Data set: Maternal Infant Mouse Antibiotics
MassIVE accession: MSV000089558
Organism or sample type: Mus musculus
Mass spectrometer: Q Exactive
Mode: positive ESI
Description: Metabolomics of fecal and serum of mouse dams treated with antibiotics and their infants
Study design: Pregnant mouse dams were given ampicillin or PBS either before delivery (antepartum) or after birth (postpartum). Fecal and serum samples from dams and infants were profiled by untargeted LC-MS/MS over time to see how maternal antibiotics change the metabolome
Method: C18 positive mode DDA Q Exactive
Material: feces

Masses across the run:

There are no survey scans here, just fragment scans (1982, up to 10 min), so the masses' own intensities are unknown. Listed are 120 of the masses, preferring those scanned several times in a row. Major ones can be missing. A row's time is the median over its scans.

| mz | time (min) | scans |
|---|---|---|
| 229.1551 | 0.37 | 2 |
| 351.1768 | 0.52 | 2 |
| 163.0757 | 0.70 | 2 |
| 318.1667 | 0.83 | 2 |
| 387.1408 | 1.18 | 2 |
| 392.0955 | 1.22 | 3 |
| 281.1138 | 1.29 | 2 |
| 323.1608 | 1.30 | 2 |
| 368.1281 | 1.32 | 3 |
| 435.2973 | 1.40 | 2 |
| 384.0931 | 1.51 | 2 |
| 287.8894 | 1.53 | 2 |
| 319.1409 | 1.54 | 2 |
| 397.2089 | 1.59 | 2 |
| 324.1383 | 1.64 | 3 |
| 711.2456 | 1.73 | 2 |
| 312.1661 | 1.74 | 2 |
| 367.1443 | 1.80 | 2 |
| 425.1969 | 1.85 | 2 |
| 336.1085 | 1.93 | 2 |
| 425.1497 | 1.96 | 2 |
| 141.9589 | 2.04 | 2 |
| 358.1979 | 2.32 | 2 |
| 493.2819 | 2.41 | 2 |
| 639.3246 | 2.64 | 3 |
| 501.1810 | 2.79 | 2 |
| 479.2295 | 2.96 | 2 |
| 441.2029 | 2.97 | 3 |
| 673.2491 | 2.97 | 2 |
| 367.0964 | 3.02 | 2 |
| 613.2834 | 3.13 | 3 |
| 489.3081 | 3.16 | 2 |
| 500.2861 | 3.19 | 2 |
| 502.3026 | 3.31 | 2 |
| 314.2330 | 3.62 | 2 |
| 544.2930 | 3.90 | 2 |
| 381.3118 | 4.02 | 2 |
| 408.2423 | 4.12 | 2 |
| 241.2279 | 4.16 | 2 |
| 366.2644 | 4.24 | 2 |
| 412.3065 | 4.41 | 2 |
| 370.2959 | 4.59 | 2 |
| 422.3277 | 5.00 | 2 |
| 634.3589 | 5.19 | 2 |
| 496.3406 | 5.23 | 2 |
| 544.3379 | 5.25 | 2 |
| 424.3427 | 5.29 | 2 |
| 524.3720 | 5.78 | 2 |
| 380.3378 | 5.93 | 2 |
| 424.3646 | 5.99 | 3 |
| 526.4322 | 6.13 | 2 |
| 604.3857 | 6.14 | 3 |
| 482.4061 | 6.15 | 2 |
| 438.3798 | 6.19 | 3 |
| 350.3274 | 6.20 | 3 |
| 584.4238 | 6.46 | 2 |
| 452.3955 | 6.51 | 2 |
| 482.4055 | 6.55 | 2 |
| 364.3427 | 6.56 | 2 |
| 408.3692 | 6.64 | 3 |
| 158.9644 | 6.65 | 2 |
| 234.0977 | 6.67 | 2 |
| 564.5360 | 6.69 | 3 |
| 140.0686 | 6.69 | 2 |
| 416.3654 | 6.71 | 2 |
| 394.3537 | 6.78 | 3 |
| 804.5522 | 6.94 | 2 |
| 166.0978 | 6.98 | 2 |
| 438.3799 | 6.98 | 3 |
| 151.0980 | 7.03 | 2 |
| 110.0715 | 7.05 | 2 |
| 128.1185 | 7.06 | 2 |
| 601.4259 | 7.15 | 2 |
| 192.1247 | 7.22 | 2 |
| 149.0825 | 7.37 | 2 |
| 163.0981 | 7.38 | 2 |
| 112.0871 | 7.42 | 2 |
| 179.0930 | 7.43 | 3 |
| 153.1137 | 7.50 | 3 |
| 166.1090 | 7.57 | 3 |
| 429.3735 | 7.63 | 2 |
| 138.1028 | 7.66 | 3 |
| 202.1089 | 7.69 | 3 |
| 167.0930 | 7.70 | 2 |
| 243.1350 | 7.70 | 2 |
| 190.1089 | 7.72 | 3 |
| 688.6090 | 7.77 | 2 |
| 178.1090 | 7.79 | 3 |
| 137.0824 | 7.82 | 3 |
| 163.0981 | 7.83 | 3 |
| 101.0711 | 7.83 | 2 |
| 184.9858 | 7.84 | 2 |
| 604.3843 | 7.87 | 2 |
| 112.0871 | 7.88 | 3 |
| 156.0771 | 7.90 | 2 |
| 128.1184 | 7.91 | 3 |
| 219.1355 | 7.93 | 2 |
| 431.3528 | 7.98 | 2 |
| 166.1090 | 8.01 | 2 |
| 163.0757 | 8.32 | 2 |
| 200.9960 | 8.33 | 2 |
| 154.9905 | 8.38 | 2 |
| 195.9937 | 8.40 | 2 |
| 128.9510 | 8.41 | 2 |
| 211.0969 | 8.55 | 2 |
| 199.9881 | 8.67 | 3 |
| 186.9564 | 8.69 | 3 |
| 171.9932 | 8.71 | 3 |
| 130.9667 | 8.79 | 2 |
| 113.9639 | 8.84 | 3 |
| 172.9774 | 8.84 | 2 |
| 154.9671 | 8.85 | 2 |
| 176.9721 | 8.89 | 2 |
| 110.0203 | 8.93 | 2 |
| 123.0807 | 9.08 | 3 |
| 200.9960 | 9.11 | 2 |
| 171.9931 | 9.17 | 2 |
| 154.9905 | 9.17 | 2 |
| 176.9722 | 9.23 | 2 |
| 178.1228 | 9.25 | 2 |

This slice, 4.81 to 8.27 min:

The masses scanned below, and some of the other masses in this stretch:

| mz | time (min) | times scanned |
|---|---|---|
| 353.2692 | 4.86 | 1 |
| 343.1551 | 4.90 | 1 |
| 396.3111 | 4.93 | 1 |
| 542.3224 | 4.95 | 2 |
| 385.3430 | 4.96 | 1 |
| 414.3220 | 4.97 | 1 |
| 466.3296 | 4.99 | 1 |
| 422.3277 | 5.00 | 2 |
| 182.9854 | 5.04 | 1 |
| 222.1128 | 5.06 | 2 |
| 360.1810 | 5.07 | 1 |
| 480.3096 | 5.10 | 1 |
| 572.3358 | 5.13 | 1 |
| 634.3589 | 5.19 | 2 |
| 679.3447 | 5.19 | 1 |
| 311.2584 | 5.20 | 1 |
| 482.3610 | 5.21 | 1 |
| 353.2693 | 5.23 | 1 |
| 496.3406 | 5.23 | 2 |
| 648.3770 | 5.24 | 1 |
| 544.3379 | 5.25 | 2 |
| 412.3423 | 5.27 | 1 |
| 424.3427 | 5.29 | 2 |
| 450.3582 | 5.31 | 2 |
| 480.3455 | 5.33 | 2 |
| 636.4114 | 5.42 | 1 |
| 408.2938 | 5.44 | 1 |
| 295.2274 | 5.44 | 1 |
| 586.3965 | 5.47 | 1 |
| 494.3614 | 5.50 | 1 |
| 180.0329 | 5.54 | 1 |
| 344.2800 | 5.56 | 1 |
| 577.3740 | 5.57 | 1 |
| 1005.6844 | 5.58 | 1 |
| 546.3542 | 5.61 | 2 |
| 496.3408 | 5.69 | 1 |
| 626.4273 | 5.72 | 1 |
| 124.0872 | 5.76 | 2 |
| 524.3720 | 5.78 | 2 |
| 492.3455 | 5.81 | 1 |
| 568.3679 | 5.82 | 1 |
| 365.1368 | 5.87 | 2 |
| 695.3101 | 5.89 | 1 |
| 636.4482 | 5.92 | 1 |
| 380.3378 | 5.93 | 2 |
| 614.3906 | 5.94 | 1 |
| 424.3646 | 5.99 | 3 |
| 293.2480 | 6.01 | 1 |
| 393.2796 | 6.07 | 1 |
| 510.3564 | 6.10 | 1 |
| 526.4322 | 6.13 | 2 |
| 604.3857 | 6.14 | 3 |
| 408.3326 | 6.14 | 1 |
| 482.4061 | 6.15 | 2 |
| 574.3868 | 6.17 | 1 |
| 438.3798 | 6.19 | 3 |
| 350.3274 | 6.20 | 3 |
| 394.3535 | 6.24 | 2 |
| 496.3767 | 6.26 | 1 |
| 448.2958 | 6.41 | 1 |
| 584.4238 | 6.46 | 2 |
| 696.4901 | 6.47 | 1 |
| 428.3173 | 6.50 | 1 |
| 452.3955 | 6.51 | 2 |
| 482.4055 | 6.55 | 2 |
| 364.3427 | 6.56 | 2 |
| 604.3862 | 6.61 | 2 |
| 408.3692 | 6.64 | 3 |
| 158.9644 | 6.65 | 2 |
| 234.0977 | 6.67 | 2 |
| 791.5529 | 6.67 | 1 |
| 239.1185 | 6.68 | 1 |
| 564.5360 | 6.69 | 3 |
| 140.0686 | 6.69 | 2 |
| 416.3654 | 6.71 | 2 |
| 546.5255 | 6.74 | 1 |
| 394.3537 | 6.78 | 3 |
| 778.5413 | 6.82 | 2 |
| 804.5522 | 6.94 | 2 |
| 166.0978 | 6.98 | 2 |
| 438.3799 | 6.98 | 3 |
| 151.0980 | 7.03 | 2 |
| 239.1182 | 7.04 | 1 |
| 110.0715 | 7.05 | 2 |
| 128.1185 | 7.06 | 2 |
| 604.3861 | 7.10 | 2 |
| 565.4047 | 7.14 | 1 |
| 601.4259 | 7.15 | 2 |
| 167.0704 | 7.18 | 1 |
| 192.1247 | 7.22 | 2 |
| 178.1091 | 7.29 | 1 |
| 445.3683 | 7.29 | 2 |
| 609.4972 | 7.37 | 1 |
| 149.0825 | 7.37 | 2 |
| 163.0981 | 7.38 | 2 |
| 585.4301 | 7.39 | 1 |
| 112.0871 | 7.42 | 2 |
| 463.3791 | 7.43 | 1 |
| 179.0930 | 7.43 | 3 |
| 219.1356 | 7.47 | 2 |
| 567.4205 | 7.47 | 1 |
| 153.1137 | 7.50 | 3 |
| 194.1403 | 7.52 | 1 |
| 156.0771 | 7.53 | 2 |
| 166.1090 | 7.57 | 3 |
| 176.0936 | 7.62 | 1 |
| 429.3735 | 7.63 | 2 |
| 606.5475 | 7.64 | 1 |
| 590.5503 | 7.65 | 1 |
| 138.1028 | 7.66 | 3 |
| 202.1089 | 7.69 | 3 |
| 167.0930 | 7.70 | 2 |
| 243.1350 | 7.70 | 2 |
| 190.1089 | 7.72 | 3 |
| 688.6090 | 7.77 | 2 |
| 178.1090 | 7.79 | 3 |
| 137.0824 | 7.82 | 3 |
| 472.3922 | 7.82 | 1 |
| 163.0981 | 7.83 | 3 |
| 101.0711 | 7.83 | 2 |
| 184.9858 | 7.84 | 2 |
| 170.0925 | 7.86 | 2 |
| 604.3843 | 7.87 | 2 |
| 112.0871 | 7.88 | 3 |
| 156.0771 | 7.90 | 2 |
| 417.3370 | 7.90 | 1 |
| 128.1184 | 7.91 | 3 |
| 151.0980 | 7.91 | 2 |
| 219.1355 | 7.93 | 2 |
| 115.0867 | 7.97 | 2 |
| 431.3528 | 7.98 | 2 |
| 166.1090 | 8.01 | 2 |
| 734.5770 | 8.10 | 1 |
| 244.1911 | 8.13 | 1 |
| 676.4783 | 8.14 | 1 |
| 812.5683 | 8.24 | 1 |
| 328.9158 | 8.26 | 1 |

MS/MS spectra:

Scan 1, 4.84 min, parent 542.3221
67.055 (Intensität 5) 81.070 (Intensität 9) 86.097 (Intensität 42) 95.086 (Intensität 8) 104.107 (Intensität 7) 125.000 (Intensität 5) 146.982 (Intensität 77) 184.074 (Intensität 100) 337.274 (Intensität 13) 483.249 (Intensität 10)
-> The ion is C26H50NNaO7P+. Likely class: Glycerophospholipids.
Peak assignments: m/z 67.055 C5H7+ | m/z 81.070 C6H9+ | m/z 86.097 C5H12N+ | m/z 95.086 C7H11+ | m/z 104.107 C5H14NO+ | m/z 146.982 C2H5NaO4P+ | m/z 337.274 C21H37O3+ | m/z 483.249 C23H41NaO7P+

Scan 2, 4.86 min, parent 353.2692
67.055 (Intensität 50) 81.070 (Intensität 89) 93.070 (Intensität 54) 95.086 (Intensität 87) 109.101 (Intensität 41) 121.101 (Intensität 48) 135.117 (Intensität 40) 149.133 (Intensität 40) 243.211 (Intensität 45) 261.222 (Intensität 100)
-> [M+H]+ of MG 18:3, C21H36O4.
Peak assignments: m/z 67.055 C5H7+ | m/z 81.070 C6H9+ | m/z 93.070 C7H9+ | m/z 95.086 C7H11+ | m/z 109.101 C8H13+ | m/z 121.101 C9H13+ | m/z 135.117 C10H15+ | m/z 149.133 C11H17+ | m/z 243.211 C18H27+ | m/z 261.222 C18H29O+

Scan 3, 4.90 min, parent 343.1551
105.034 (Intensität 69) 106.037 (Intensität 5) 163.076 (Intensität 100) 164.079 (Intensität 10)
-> [M+H]+ of C20H22O5; probably Di(propylene glycol) dibenzoate, CC(COCC(C)OC(=O)c1ccccc1)OC(=O)c1ccccc1 or a near isomer. Likely class: Benzene and substituted derivatives.
Structure candidates for C20H22O5 [M+H]+, most likely first: Di(propylene glycol) dibenzoate, CC(COCC(C)OC(=O)c1ccccc1)OC(=O)c1ccccc1 0.31 | 2-(2-benzoyloxypropoxy)propyl benzoate, CC(COC(=O)c1ccccc1)OCC(C)OC(=O)c1ccccc1 0.11 | 3-(3-benzoyloxypropoxy)propyl benzoate, O=C(OCCCOCCCOC(=O)c1ccccc1)c1ccccc1 0.10 | 2-(1-benzoyloxypropan-2-yloxy)propyl benzoate, CC(COC(=O)c1ccccc1)OC(C)COC(=O)c1ccccc1 0.09 | none of these 0.39
Peak assignments: m/z 105.034 C7H5O+ | m/z 163.076 C10H11O2+

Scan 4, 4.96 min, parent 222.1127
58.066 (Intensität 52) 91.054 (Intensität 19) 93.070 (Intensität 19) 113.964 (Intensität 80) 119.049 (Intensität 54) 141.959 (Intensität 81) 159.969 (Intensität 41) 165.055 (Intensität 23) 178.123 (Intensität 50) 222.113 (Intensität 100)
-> Ion formula probably C12H16NO3+.
Peak assignments: m/z 58.066 C3H8N+ | m/z 91.054 C7H7+ | m/z 93.070 C7H9+ | m/z 119.049 C8H7O+ | m/z 165.055 C9H9O3+ | m/z 178.123 C11H16NO+ | m/z 222.113 C12H16NO3+ precursor

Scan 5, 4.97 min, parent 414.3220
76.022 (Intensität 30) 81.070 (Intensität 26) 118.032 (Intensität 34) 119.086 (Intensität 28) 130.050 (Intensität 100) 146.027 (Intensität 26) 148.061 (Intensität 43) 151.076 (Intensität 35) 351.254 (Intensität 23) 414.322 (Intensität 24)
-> [M+H]+ of C23H43NO5; probably Glu-C18:0, CCCCCCCCCCCCCCCCCC(=O)NC(CCC(=O)O)C(=O)O or a near isomer.
Structure candidates for C23H43NO5 [M+H]+, most likely first: Glu-C18:0, CCCCCCCCCCCCCCCCCC(=O)NC(CCC(=O)O)C(=O)O 0.35 | none of these 0.65
Peak assignments: m/z 81.070 C6H9+ | m/z 119.086 C9H11+ | m/z 130.050 C5H8NO3+ | m/z 148.061 C5H10NO4+ | m/z 151.076 C9H11O2+ | m/z 351.254 C21H35O4+ | m/z 414.322 C23H44NO5+ precursor

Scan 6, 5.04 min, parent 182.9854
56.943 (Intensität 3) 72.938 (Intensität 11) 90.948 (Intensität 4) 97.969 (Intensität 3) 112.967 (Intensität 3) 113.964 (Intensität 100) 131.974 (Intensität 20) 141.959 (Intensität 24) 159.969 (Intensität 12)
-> Likely inorganic or metal-containing ion.

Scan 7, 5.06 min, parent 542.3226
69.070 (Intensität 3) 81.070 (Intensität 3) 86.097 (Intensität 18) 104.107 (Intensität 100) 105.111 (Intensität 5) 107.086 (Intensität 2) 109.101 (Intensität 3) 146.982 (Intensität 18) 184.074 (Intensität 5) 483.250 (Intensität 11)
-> Likely formula C26H50NO7P ([M+Na]+, ion C26H50NNaO7P+). Likely class: Glycerophospholipids.
Peak assignments: m/z 86.097 C5H12N+ | m/z 104.107 C5H14NO+ | m/z 146.982 C2H5NaO4P+ | m/z 483.250 C23H41NaO7P+

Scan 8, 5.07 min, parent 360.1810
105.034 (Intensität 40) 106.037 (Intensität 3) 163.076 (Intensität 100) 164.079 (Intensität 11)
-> [M+NH4]+ of C20H22O5; probably Di(propylene glycol) dibenzoate, CC(COCC(C)OC(=O)c1ccccc1)OC(=O)c1ccccc1 or a near isomer. Likely class: Benzene and substituted derivatives.
Structure candidates for C20H22O5 [M+NH4]+, most likely first: Di(propylene glycol) dibenzoate, CC(COCC(C)OC(=O)c1ccccc1)OC(=O)c1ccccc1 0.31 | 2-(2-benzoyloxypropoxy)propyl benzoate, CC(COC(=O)c1ccccc1)OCC(C)OC(=O)c1ccccc1 0.14 | 2-(1-benzoyloxypropan-2-yloxy)propyl benzoate, CC(COC(=O)c1ccccc1)OC(C)COC(=O)c1ccccc1 0.06 | 3-(3-benzoyloxypropoxy)propyl benzoate, O=C(OCCCOCCCOC(=O)c1ccccc1)c1ccccc1 0.04 | none of these 0.45
Peak assignments: m/z 105.034 C7H5O+ | m/z 163.076 C10H11O2+

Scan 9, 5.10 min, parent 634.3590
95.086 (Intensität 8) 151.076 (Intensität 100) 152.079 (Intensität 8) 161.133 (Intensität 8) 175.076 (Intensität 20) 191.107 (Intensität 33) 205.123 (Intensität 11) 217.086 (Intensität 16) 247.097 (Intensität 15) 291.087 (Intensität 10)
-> Likely formula C34H48O10 ([M+NH4]+, ion C34H52NO10+).
Peak assignments: m/z 95.086 C7H11+ | m/z 151.076 C9H11O2+ | m/z 161.133 C12H17+ | m/z 175.076 C11H11O2+ | m/z 191.107 C12H15O2+ | m/z 205.123 C13H17O2+ | m/z 217.086 C13H13O3+ | m/z 247.097 C14H15O4+ | m/z 291.087 C15H15O6+

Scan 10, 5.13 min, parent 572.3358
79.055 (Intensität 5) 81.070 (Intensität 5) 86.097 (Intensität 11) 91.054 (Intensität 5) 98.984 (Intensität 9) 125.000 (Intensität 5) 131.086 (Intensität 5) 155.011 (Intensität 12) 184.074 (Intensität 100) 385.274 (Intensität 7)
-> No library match. Formula candidates: C29H51NO8P+ 0.55. The first would be C29H50NO8P as [M+H]+. If C29H51NO8P+: fragment formulas: 385.274 C25H37O3+, 184.074 C5H15NO4P+, 155.011 C3H8O5P+, 131.086 C10H11+, 125.000 C2H6O4P+, 98.984 H4O4P+, 91.054 C7H7+, 86.097 C5H12N+, 81.070 C6H9+, 79.055 C6H7+.

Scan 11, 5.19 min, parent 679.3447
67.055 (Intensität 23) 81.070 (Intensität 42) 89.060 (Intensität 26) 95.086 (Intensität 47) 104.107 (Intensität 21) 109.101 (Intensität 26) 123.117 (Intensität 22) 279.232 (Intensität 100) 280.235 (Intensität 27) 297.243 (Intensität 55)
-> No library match. Formula candidates: C34H51N2O12+ 0.21. By mass alone: 123.117 C9H15+, 109.101 C8H13+, 104.107 C5H14NO+, 95.086 C7H11+, 89.060 C4H9O2+, 81.070 C6H9+, 67.055 C5H7+. Often a marker: 104.107 (choline), 89.060 (polyethylene glycol unit); isomers are possible.

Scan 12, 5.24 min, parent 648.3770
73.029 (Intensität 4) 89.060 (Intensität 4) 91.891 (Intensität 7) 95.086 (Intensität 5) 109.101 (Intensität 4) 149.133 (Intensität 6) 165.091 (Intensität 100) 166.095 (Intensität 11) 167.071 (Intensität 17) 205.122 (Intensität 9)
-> Likely formula C35H50O10 ([M+NH4]+, ion C35H54NO10+).
Peak assignments: m/z 73.029 C3H5O2+ | m/z 95.086 C7H11+ | m/z 109.101 C8H13+ | m/z 149.133 C11H17+ | m/z 165.091 C10H13O2+ | m/z 167.071 C9H11O3+ | m/z 205.122 C13H17O2+

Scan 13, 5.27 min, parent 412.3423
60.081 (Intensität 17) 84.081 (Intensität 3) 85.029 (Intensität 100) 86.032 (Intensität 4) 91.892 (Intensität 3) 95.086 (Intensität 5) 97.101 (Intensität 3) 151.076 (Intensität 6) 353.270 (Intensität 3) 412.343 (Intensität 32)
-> CAR 17:1, C24H45NO4, [M+H]+; acylcarnitine by its class-specific fragments. Double-bond position and branching are not determined.
Peak assignments: m/z 60.081 C3H10N+ | m/z 85.029 C4H5O2+ | m/z 95.086 C7H11+ | m/z 151.076 C9H11O2+ | m/z 412.343 C24H46NO4+ precursor

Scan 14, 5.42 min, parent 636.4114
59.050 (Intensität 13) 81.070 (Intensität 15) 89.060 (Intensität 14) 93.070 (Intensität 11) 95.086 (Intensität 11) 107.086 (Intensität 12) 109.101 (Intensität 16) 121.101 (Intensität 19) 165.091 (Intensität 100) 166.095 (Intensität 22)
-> Likely formula C35H54O9 ([M+NH4]+, ion C35H58NO9+). Likely class: Prenol lipids.
Peak assignments: m/z 59.050 C3H7O+ | m/z 81.070 C6H9+ | m/z 93.070 C7H9+ | m/z 95.086 C7H11+ | m/z 107.086 C8H11+ | m/z 109.101 C8H13+ | m/z 121.101 C9H13+ | m/z 165.091 C10H13O2+

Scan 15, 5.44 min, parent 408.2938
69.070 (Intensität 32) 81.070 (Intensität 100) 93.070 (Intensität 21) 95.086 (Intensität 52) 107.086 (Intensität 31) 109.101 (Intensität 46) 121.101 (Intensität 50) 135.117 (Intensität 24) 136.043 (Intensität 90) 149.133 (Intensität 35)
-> Likely formula C24H41NO2S ([M+H]+, ion C24H42NO2S+). Likely class: Prenol lipids.
Structure candidates for C24H41NO2S [M+H]+, most likely first: COC(=O)C(N)CSCC=C(C)CCC=C(C)CCC=C(C)CCC=C(C)C 0.37 | COC(=O)C(CS)NCC=C(C)CCC=C(C)CCC=C(C)CCC=C(C)C 0.04 | COC(=O)C(N)CSC(C=C(C)CCC=C(C)C)CC=C(C)CCC=C(C)C 0.03 | none of these 0.56
Peak assignments: m/z 69.070 C5H9+ | m/z 81.070 C6H9+ | m/z 93.070 C7H9+ | m/z 95.086 C7H11+ | m/z 107.086 C8H11+ | m/z 109.101 C8H13+ | m/z 121.101 C9H13+ | m/z 135.117 C10H15+ | m/z 136.043 C4H10NO2S+ | m/z 149.133 C11H17+

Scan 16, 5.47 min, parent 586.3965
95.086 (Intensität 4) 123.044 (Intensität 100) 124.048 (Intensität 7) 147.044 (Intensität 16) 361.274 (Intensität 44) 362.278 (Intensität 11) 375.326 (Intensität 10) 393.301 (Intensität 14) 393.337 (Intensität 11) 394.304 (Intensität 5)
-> Likely formula C31H52O9 ([M+NH4]+, ion C31H56NO9+).
Peak assignments: m/z 123.044 C7H7O2+ | m/z 147.044 C9H7O2+ | m/z 361.274 C23H37O3+ | m/z 375.326 C25H43O2+ | m/z 393.301 C24H41O4+ | m/z 393.337 C25H45O3+

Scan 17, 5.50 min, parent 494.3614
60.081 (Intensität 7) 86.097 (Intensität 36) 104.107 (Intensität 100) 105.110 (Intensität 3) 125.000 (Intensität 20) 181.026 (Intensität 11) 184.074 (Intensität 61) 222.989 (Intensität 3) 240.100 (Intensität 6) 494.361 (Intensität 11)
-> [M+H]+ of LPC O-17:1, C25H52NO6P.
Peak assignments: m/z 60.081 C3H10N+ | m/z 86.097 C5H12N+ | m/z 104.107 C5H14NO+ | m/z 125.000 C2H6O4P+ | m/z 181.026 C5H10O5P+ | m/z 184.074 C5H15NO4P+ | m/z 240.100 C8H19NO5P+ | m/z 494.361 C25H53NO6P+ precursor

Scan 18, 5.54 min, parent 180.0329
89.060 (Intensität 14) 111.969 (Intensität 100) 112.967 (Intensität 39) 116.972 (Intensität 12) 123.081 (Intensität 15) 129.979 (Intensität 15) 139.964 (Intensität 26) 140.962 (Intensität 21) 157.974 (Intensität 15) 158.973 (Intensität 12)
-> Ion formula probably C5H10NO4S+. Much of the strong signal is not assigned to this ion.

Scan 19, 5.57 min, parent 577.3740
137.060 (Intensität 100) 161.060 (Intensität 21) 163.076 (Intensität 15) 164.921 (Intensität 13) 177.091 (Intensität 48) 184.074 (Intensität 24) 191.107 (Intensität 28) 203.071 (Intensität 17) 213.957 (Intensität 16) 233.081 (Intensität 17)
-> Ion formula probably C33H53O8+.
Peak assignments: m/z 137.060 C8H9O2+ | m/z 161.060 C10H9O2+ | m/z 163.076 C10H11O2+ | m/z 177.091 C11H13O2+ | m/z 191.107 C12H15O2+ | m/z 203.071 C12H11O3+ | m/z 233.081 C13H13O4+

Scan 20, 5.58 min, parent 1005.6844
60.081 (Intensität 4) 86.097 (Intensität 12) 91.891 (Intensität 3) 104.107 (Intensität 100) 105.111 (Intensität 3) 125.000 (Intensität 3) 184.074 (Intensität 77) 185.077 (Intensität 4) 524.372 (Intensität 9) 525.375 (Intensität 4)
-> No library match. No confident formula. By mass alone: 104.107 C5H14NO+, 86.097 C5H12N+. Often a marker: 104.107 (choline); isomers are possible.

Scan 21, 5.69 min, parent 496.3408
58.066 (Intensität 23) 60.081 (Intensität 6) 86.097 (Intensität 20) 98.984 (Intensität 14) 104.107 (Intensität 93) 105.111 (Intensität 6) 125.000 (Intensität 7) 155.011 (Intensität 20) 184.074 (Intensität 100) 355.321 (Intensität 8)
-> The ion is C24H51NO7P+. Likely class: Glycerophospholipids.
Peak assignments: m/z 58.066 C3H8N+ | m/z 60.081 C3H10N+ | m/z 86.097 C5H12N+ | m/z 98.984 H4O4P+ | m/z 104.107 C5H14NO+ | m/z 125.000 C2H6O4P+ | m/z 155.011 C3H8O5P+ | m/z 184.074 C5H15NO4P+ | m/z 355.321 C22H43O3+

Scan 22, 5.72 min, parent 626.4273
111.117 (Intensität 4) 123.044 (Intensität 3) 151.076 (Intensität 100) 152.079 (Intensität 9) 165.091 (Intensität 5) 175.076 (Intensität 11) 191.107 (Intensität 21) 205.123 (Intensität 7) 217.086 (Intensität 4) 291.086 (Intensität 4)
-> Likely formula C34H56O9 ([M+NH4]+, ion C34H60NO9+). Likely class: Prenol lipids.
Peak assignments: m/z 111.117 C8H15+ | m/z 151.076 C9H11O2+ | m/z 165.091 C10H13O2+ | m/z 175.076 C11H11O2+ | m/z 191.107 C12H15O2+ | m/z 205.123 C13H17O2+

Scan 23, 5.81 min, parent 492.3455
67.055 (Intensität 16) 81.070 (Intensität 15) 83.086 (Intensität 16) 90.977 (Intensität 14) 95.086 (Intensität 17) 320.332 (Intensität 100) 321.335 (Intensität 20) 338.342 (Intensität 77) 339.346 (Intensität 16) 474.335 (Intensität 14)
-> [M+H]+ of LPE O-20:2, C25H50NO6P.
Peak assignments: m/z 67.055 C5H7+ | m/z 81.070 C6H9+ | m/z 83.086 C6H11+ | m/z 95.086 C7H11+ | m/z 320.332 C22H42N+ | m/z 338.342 C22H44NO+ | m/z 474.335 C25H49NO5P+

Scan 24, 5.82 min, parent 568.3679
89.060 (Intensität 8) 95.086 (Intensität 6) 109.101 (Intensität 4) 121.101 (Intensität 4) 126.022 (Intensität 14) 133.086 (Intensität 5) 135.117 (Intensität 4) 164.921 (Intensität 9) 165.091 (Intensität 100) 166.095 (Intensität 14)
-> Likely formula C31H53NO6S ([M+H]+, ion C31H54NO6S+). Likely class: Prenol lipids.
Structure candidates for C31H53NO6S [M+H]+, most likely first: Cc1c(C)c2c(c(C)c1O)CCC(C)(CCCC(C)CCCC(C)CCCC(C)C(=O)NCCS(=O)(=O)O)O2 (in silico) 0.19 | none of these 0.81
Peak assignments: m/z 95.086 C7H11+ | m/z 121.101 C9H13+ | m/z 126.022 C2H8NO3S+ | m/z 165.091 C10H13O2+

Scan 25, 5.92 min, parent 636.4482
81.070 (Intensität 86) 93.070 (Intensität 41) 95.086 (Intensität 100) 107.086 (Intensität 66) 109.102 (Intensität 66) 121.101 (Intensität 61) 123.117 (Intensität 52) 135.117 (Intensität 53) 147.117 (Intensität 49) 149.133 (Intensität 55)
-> Likely formula C36H58O8 ([M+NH4]+, ion C36H62NO8+).
Peak assignments: m/z 81.070 C6H9+ | m/z 93.070 C7H9+ | m/z 95.086 C7H11+ | m/z 107.086 C8H11+ | m/z 109.102 C8H13+ | m/z 121.101 C9H13+ | m/z 123.117 C9H15+ | m/z 135.117 C10H15+ | m/z 147.117 C11H15+ | m/z 149.133 C11H17+

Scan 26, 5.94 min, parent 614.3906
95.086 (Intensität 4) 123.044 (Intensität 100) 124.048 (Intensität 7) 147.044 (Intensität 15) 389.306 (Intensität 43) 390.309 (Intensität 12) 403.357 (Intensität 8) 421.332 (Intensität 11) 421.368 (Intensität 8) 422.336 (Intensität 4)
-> Likely formula C32H52O10 ([M+NH4]+, ion C32H56NO10+).
Peak assignments: m/z 95.086 C7H11+ | m/z 123.044 C7H7O2+ | m/z 147.044 C9H7O2+ | m/z 389.306 C25H41O3+ | m/z 403.357 C27H47O2+ | m/z 421.332 C26H45O4+ | m/z 421.368 C27H49O3+

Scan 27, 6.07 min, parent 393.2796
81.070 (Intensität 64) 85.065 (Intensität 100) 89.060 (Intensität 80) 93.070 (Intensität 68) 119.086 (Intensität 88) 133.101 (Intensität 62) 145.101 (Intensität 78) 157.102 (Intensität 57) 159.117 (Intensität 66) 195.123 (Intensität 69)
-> Formula only (level 4): ion C27H37O2+; adduct uncertain.
Peak assignments: m/z 81.070 C6H9+ | m/z 85.065 C5H9O+ | m/z 93.070 C7H9+ | m/z 119.086 C9H11+ | m/z 133.101 C10H13+ | m/z 145.101 C11H13+ | m/z 157.102 C12H13+ | m/z 159.117 C12H15+

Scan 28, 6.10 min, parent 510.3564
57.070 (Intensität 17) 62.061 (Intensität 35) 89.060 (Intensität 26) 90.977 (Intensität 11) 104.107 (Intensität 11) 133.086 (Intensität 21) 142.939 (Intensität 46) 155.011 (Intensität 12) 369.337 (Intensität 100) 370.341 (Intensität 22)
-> Level 3: LPE 20:0 | C25H52NO7P | [M+H]+. Branching and the place of the chain on the backbone are not determined.
Peak assignments: m/z 57.070 C4H9+ | m/z 62.061 C2H8NO+ | m/z 155.011 C3H8O5P+ | m/z 369.337 C23H45O3+

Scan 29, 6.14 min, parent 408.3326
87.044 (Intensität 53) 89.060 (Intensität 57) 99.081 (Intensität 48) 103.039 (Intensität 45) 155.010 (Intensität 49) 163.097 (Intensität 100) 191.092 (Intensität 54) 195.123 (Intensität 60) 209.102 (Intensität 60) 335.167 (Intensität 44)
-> Likely formula C21H42O6 ([M+NH4]+, ion C21H46NO6+).
Peak assignments: m/z 87.044 C4H7O2+ | m/z 99.081 C6H11O+ | m/z 103.039 C4H7O3+ | m/z 163.097 C7H15O4+ | m/z 191.092 C8H15O5+ | m/z 195.123 C8H19O5+ | m/z 209.102 C8H17O6+

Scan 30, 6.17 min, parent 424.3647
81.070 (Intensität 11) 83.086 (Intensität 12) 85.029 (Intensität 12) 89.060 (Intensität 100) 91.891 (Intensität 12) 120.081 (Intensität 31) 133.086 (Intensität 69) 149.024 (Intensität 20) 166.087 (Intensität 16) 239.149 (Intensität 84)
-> The ion is C22H50NO6+. Likely class: Organooxygen compounds.
Peak assignments: m/z 81.070 C6H9+ | m/z 83.086 C6H11+ | m/z 85.029 C4H5O2+ | m/z 239.149 C10H23O6+

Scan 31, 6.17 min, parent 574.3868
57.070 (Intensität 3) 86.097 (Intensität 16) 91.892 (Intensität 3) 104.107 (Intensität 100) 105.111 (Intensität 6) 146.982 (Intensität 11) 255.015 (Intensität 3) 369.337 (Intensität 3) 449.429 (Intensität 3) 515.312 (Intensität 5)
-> Likely formula C28H58NO7P ([M+Na]+, ion C28H58NNaO7P+). Likely class: Glycerophospholipids.
Peak assignments: m/z 86.097 C5H12N+ | m/z 104.107 C5H14NO+ | m/z 146.982 C2H5NaO4P+ | m/z 515.312 C25H49NaO7P+

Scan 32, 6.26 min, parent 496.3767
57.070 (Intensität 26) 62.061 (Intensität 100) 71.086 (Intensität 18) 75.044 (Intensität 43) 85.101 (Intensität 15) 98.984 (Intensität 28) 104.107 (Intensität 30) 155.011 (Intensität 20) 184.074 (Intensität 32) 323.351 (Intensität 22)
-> The ion is C25H55NO6P+. Likely class: Glycerophospholipids.
Peak assignments: m/z 57.070 C4H9+ | m/z 62.061 C2H8NO+ | m/z 71.086 C5H11+ | m/z 75.044 C3H7O2+ | m/z 85.101 C6H13+ | m/z 98.984 H4O4P+ | m/z 104.107 C5H14NO+ | m/z 155.011 C3H8O5P+ | m/z 184.074 C5H15NO4P+

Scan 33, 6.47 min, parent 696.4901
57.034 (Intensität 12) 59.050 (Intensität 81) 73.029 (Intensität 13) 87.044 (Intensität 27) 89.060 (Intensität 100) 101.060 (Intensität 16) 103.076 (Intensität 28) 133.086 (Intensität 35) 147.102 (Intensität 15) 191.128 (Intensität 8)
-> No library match. Formula candidates: C35H70NO12+ 0.64. The first would be C35H66O12 as [M+NH4]+. If C35H70NO12+: fragment formulas: 191.128 C9H19O4+, 147.102 C7H15O3+, 133.086 C6H13O3+, 103.076 C5H11O2+, 101.060 C5H9O2+, 89.060 C4H9O2+, 87.044 C4H7O2+, 73.029 C3H5O2+, 59.050 C3H7O+, 57.034 C3H5O+.

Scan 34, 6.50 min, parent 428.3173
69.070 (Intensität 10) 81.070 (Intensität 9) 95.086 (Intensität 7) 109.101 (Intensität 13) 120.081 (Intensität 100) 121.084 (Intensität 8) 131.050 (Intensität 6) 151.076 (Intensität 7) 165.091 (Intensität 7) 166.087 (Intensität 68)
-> Likely formula C27H41NO3 ([M+H]+, ion C27H42NO3+). Likely class: Carboxylic acids and derivatives.
Peak assignments: m/z 69.070 C5H9+ | m/z 81.070 C6H9+ | m/z 95.086 C7H11+ | m/z 109.101 C8H13+ | m/z 120.081 C8H10N+ | m/z 131.050 C9H7O+ | m/z 151.076 C9H11O2+ | m/z 165.091 C10H13O2+ | m/z 166.087 C9H12NO2+

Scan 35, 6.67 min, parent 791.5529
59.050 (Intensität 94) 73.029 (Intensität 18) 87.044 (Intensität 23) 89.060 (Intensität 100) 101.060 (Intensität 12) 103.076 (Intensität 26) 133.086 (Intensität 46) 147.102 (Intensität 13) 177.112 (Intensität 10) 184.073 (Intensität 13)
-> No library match. No confident formula. By mass alone: 147.102 C7H15O3+, 133.086 C6H13O3+, 103.076 C5H11O2+, 101.060 C5H9O2+, 89.060 C4H9O2+, 87.044 C4H7O2+, 73.029 C3H5O2+, 59.050 C3H7O+. Often a marker: 133.086 (polyethylene glycol unit), 89.060 (polyethylene glycol unit); isomers are possible.

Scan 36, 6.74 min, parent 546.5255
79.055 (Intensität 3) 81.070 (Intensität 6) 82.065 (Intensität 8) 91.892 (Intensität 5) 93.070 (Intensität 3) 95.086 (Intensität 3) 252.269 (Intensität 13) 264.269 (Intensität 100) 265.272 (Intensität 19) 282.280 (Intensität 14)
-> Cer 18:1;O2/18:1, C36H69NO3, [M+H-H2O]+; ceramide by its class-specific fragments.
Peak assignments: m/z 81.070 C6H9+ | m/z 82.065 C5H8N+ | m/z 252.269 C17H34N+ | m/z 264.269 C18H34N+ | m/z 282.280 C18H36NO+

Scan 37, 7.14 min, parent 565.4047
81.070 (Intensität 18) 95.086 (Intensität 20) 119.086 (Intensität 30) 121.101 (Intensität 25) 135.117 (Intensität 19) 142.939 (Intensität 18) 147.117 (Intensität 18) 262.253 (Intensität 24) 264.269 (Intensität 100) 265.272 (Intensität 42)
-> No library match. No confident formula. By mass alone: 147.117 C11H15+, 135.117 C10H15+, 121.101 C9H13+, 119.086 C9H11+, 95.086 C7H11+, 81.070 C6H9+.

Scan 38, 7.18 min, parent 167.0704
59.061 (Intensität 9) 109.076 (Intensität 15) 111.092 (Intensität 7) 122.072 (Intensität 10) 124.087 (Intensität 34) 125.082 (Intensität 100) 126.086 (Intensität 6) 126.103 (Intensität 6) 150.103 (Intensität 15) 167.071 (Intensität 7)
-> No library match. No confident formula. By mass alone: 122.072 C6H8N3+, 109.076 C6H9N2+, 59.061 C2H7N2+.

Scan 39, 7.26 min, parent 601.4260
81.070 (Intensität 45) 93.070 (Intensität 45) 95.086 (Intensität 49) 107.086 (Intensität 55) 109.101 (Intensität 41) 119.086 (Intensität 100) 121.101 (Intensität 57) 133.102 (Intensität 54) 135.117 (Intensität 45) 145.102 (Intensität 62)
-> The ion is C40H57O4+. Likely class: Prenol lipids.
Peak assignments: m/z 81.070 C6H9+ | m/z 93.070 C7H9+ | m/z 95.086 C7H11+ | m/z 107.086 C8H11+ | m/z 109.101 C8H13+ | m/z 119.086 C9H11+ | m/z 121.101 C9H13+ | m/z 133.102 C10H13+ | m/z 135.117 C10H15+ | m/z 145.102 C11H13+

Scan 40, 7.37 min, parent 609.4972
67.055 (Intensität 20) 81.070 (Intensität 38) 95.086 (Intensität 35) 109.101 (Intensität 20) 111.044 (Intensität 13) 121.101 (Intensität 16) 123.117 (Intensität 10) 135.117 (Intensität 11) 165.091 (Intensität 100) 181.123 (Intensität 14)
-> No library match. Formula candidates: C34H65N4O5+ 0.08. By mass alone: 165.091 C10H13O2+, 135.117 C10H15+, 123.117 C9H15+, 121.101 C9H13+, 111.044 C6H7O2+, 109.101 C8H13+, 95.086 C7H11+, 81.070 C6H9+, 67.055 C5H7+.

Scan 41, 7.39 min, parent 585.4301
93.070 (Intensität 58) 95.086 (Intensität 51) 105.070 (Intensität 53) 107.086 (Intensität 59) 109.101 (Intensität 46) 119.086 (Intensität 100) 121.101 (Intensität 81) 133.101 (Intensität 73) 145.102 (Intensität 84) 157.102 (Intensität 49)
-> Tentative: Antheraxanthin (C40H56O3, [M+H]+), CC(C=CC=C(C)C=CC1=C(C)CC(O)CC1(C)C)=CC=CC=C(C)C=CC=C(C)C=CC12OC1(C)CC(O)CC2(C)C, or a close isomer. Class: Prenol lipids.
Peak assignments: m/z 93.070 C7H9+ | m/z 95.086 C7H11+ | m/z 105.070 C8H9+ | m/z 107.086 C8H11+ | m/z 109.101 C8H13+ | m/z 119.086 C9H11+ | m/z 121.101 C9H13+ | m/z 133.101 C10H13+ | m/z 145.102 C11H13+ | m/z 157.102 C12H13+

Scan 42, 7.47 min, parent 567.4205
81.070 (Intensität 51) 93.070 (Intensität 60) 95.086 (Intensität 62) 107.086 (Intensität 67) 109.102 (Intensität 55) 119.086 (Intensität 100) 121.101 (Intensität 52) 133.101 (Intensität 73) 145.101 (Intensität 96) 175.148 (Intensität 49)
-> Elutes with scan 41, and the two masses fit one molecule, C40H56O3, as [M+H]+ there and [M+H-H2O]+ here. The ion is then C40H55O2+.
Peak assignments: m/z 81.070 C6H9+ | m/z 93.070 C7H9+ | m/z 95.086 C7H11+ | m/z 107.086 C8H11+ | m/z 109.102 C8H13+ | m/z 119.086 C9H11+ | m/z 121.101 C9H13+ | m/z 133.101 C10H13+ | m/z 145.101 C11H13+ | m/z 175.148 C13H19+

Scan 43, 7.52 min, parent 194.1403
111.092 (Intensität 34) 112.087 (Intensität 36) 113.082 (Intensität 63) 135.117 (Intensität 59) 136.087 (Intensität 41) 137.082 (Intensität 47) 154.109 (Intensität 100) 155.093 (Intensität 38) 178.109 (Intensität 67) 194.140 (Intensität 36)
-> Ion formula probably C9H16N5+.
Peak assignments: m/z 111.092 C6H11N2+ | m/z 112.087 C5H10N3+ | m/z 113.082 C4H9N4+ | m/z 136.087 C7H10N3+ | m/z 137.082 C6H9N4+ | m/z 154.109 C6H12N5+ | m/z 178.109 C8H12N5+ | m/z 194.140 C9H16N5+ precursor

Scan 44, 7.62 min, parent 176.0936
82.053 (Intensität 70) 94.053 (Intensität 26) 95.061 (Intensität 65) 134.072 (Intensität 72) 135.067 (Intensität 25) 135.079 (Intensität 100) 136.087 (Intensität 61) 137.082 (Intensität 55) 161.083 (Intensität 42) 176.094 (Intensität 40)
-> The ion is C8H10N5+.
Peak assignments: m/z 94.053 C5H6N2+• | m/z 95.061 C5H7N2+ | m/z 134.072 C7H8N3+ | m/z 135.067 C6H7N4+ | m/z 135.079 C7H9N3+• | m/z 136.087 C7H10N3+ | m/z 137.082 C6H9N4+ | m/z 176.094 C8H10N5+ precursor

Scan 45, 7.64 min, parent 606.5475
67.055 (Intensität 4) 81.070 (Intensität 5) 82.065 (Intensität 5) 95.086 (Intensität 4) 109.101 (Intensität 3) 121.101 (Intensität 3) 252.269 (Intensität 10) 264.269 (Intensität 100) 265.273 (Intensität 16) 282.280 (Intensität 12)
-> Likely the lipid Cer 38:3;O3 (C38H71NO4, [M+H]+).
Peak assignments: m/z 67.055 C5H7+ | m/z 81.070 C6H9+ | m/z 82.065 C5H8N+ | m/z 95.086 C7H11+ | m/z 252.269 C17H34N+ | m/z 264.269 C18H34N+ | m/z 282.280 C18H36NO+

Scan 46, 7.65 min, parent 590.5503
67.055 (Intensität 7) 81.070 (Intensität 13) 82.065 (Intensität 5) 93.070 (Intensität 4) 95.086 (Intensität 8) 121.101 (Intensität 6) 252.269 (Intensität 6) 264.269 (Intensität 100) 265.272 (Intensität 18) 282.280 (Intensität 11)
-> [M+H]+ of Cer 18:1;O2/20:2, C38H71NO3 (rule-based lipid annotation). Double-bond positions are not determined.
Peak assignments: m/z 67.055 C5H7+ | m/z 81.070 C6H9+ | m/z 82.065 C5H8N+ | m/z 93.070 C7H9+ | m/z 95.086 C7H11+ | m/z 121.101 C9H13+ | m/z 252.269 C17H34N+ | m/z 264.269 C18H34N+ | m/z 282.280 C18H36NO+

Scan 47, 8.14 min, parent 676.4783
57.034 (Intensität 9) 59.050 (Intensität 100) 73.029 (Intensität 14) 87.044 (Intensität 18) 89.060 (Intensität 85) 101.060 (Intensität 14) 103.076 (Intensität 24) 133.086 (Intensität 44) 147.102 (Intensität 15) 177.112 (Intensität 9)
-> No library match. Formula candidates: C39H66NO8+ 0.54. The first would be C39H65NO8 as [M+H]+. If C39H66NO8+: assigned ions: 147.102 C7H15O3+, 103.076 C5H11O2+, 101.060 C5H9O2+, 87.044 C4H7O2+, 73.029 C3H5O2+, 59.050 C3H7O+, 57.034 C3H5O+.

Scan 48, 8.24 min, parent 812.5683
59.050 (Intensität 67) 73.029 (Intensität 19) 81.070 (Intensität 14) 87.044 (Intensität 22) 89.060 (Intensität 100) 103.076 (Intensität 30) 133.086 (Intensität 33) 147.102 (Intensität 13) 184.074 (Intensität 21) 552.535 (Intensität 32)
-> Likely formula C41H82NO12P ([M+H]+, ion C41H83NO12P+). Likely class: Sphingolipids.
Peak assignments: m/z 59.050 C3H7O+ | m/z 73.029 C3H5O2+ | m/z 81.070 C6H9+ | m/z 87.044 C4H7O2+ | m/z 103.076 C5H11O2+ | m/z 147.102 C7H15O3+ | m/z 184.074 C5H15NO4P+ | m/z 552.535 C35H70NO3+

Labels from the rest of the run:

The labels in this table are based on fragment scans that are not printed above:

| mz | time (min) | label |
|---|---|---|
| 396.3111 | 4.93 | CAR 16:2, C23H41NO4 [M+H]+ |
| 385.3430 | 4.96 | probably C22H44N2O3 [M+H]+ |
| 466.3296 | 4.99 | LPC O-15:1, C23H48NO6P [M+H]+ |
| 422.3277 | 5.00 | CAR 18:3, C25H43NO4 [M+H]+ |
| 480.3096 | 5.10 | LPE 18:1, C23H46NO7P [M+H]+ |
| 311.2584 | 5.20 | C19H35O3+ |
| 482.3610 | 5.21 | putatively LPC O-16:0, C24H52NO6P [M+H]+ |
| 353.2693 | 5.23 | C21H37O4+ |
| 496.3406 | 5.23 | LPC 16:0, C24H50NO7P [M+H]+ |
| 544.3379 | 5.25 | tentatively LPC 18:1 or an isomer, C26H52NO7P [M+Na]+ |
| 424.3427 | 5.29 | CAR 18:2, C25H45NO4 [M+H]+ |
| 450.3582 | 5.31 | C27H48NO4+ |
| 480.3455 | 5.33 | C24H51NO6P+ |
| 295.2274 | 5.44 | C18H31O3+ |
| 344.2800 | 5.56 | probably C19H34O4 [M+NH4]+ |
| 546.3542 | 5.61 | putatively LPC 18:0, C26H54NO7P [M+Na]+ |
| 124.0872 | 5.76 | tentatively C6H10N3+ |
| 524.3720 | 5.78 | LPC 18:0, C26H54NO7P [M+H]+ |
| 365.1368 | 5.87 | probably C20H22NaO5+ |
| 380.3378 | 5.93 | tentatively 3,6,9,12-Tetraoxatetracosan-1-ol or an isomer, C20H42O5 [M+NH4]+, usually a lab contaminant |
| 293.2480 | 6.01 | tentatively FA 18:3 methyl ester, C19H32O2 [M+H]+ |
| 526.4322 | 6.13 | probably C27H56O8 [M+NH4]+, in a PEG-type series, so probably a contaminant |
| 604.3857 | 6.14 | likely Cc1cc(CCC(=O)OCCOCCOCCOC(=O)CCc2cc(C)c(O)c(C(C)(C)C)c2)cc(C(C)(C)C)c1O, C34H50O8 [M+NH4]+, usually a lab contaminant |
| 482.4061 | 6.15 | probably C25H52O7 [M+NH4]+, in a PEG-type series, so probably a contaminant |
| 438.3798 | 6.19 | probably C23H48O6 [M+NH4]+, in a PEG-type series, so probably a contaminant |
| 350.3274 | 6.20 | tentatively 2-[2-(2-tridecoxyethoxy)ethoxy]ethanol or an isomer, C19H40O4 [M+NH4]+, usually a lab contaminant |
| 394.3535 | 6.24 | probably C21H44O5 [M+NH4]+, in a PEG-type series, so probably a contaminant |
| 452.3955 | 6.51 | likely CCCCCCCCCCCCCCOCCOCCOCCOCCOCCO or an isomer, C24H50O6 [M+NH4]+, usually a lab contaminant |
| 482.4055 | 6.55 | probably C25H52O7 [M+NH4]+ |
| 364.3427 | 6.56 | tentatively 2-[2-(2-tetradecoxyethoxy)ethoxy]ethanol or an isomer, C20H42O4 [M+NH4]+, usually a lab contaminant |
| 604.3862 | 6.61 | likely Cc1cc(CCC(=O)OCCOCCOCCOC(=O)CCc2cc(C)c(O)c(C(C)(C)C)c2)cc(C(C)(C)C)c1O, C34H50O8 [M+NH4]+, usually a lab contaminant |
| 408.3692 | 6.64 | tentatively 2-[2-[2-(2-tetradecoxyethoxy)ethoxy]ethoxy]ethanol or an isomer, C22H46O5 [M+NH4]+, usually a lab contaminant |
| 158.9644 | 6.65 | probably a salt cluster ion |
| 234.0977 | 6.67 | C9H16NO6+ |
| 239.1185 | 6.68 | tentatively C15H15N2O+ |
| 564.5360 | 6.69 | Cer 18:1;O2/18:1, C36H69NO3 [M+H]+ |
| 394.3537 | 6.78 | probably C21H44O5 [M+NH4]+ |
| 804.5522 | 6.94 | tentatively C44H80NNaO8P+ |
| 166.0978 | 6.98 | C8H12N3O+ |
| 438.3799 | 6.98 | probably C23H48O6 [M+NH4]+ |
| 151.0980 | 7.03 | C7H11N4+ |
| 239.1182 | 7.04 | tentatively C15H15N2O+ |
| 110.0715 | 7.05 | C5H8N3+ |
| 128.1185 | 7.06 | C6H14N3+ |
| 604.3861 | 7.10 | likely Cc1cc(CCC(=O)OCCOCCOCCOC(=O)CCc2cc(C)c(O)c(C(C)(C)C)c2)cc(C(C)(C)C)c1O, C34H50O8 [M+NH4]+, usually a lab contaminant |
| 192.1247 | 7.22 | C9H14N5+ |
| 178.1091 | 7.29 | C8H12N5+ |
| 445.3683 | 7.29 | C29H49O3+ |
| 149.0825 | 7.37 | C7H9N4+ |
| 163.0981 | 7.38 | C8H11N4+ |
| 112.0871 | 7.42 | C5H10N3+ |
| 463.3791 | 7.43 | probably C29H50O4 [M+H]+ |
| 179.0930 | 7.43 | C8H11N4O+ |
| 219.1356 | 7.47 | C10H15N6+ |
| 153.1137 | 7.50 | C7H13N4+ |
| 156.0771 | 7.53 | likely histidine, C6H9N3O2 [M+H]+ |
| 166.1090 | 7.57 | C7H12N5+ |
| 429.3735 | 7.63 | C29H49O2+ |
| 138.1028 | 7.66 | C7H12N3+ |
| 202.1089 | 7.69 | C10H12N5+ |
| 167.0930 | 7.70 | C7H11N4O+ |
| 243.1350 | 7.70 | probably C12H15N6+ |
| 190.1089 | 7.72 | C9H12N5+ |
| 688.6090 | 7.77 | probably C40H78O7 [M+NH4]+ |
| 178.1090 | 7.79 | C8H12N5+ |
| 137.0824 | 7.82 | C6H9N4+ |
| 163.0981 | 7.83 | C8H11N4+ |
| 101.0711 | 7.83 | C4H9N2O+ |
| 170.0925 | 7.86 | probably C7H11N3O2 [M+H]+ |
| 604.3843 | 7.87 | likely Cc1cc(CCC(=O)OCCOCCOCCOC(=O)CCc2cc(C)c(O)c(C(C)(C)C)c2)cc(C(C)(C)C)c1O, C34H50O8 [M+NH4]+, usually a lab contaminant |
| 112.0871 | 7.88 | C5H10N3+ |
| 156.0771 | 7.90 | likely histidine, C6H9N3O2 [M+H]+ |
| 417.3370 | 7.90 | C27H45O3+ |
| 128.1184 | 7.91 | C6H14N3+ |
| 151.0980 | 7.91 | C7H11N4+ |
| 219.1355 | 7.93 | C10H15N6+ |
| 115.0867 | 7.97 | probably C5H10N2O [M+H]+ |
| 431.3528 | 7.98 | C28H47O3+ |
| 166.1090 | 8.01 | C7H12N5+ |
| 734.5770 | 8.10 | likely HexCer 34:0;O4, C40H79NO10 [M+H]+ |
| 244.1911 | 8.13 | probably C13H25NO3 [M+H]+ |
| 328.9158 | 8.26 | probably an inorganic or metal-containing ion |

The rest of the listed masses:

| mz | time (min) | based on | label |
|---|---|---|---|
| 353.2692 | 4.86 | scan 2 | MG 18:3, C21H36O4 [M+H]+ |
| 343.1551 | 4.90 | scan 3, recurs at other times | likely Di(propylene glycol) dibenzoate or an isomer, C20H22O5 [M+H]+, usually a lab contaminant (perhaps background, or a peak's tail) |
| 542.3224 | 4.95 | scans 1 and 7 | probably C26H50NO7P [M+Na]+ |
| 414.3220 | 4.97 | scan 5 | likely Glu-C18:0 or an isomer, C23H43NO5 [M+H]+ |
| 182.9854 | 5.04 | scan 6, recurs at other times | probably an inorganic or metal-containing ion (perhaps background, or a peak's tail) |
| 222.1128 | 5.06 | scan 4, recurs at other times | tentatively C12H16NO3+ (perhaps background, or a peak's tail) |
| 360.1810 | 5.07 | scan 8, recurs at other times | likely Di(propylene glycol) dibenzoate or an isomer, C20H22O5 [M+NH4]+, usually a lab contaminant (perhaps background, or a peak's tail) |
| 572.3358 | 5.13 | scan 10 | no label |
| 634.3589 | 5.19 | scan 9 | probably C34H48O10 [M+NH4]+ |
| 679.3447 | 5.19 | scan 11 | no label |
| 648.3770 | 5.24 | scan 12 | probably C35H50O10 [M+NH4]+ |
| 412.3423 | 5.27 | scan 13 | CAR 17:1, C24H45NO4 [M+H]+ |
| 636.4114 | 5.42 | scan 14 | probably C35H54O9 [M+NH4]+ |
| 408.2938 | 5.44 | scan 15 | probably C24H41NO2S [M+H]+ |
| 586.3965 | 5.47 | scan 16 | probably C31H52O9 [M+NH4]+ |
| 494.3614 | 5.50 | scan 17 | LPC O-17:1, C25H52NO6P [M+H]+ |
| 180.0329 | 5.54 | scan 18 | tentatively C5H10NO4S+ (the spectrum may be mixed) |
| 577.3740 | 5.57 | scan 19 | tentatively C33H53O8+ |
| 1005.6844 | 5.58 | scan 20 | no label |
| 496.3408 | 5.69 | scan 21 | C24H51NO7P+ |
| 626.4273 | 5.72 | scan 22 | probably C34H56O9 [M+NH4]+ |
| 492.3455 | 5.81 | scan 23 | LPE O-20:2, C25H50NO6P [M+H]+ |
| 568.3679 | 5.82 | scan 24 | probably C31H53NO6S [M+H]+ |
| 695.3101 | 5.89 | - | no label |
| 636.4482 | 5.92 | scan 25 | probably C36H58O8 [M+NH4]+ |
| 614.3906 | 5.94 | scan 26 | probably C32H52O10 [M+NH4]+ |
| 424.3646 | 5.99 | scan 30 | C22H50NO6+, in a PEG-type series, so probably a contaminant |
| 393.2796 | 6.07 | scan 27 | C27H37O2+ |
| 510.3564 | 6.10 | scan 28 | LPE 20:0, C25H52NO7P [M+H]+ |
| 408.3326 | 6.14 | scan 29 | probably C21H42O6 [M+NH4]+ |
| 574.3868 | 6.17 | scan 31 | probably C28H58NO7P [M+Na]+ |
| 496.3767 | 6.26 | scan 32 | C25H55NO6P+ |
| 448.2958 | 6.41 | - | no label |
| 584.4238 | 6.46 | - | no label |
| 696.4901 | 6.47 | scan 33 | no label |
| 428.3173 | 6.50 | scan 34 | probably C27H41NO3 [M+H]+ |
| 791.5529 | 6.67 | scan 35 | no label |
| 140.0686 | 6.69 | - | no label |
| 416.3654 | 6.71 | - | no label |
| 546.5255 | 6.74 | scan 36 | Cer 18:1;O2/18:1, C36H69NO3 [M+H-H2O]+ |
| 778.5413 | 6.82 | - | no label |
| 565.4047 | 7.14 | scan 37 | no label |
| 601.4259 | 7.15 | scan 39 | C40H57O4+ |
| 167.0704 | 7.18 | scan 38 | no label |
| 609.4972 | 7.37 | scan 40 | no label |
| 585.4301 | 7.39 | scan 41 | tentatively Antheraxanthin or an isomer, C40H56O3 [M+H]+ |
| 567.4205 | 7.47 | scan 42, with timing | probably [M+H-H2O]+ of the molecule that gives 585.4301 (tentatively Antheraxanthin or an isomer) |
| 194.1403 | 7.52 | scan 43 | tentatively C9H16N5+ |
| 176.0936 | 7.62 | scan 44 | C8H10N5+ |
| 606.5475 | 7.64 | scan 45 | likely Cer 38:3;O3, C38H71NO4 [M+H]+ |
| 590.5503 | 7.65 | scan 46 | Cer 18:1;O2/20:2, C38H71NO3 [M+H]+ |
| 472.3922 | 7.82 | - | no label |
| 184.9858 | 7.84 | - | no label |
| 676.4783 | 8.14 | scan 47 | no label |
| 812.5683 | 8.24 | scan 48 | probably C41H82NO12P [M+H]+ |

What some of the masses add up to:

- At 7.39 min, 2 masses probably come from one molecule, tentatively Antheraxanthin or an isomer (C40H56O3): 585.4301 [M+H]+ and 567.4205 [M+H-H2O]+.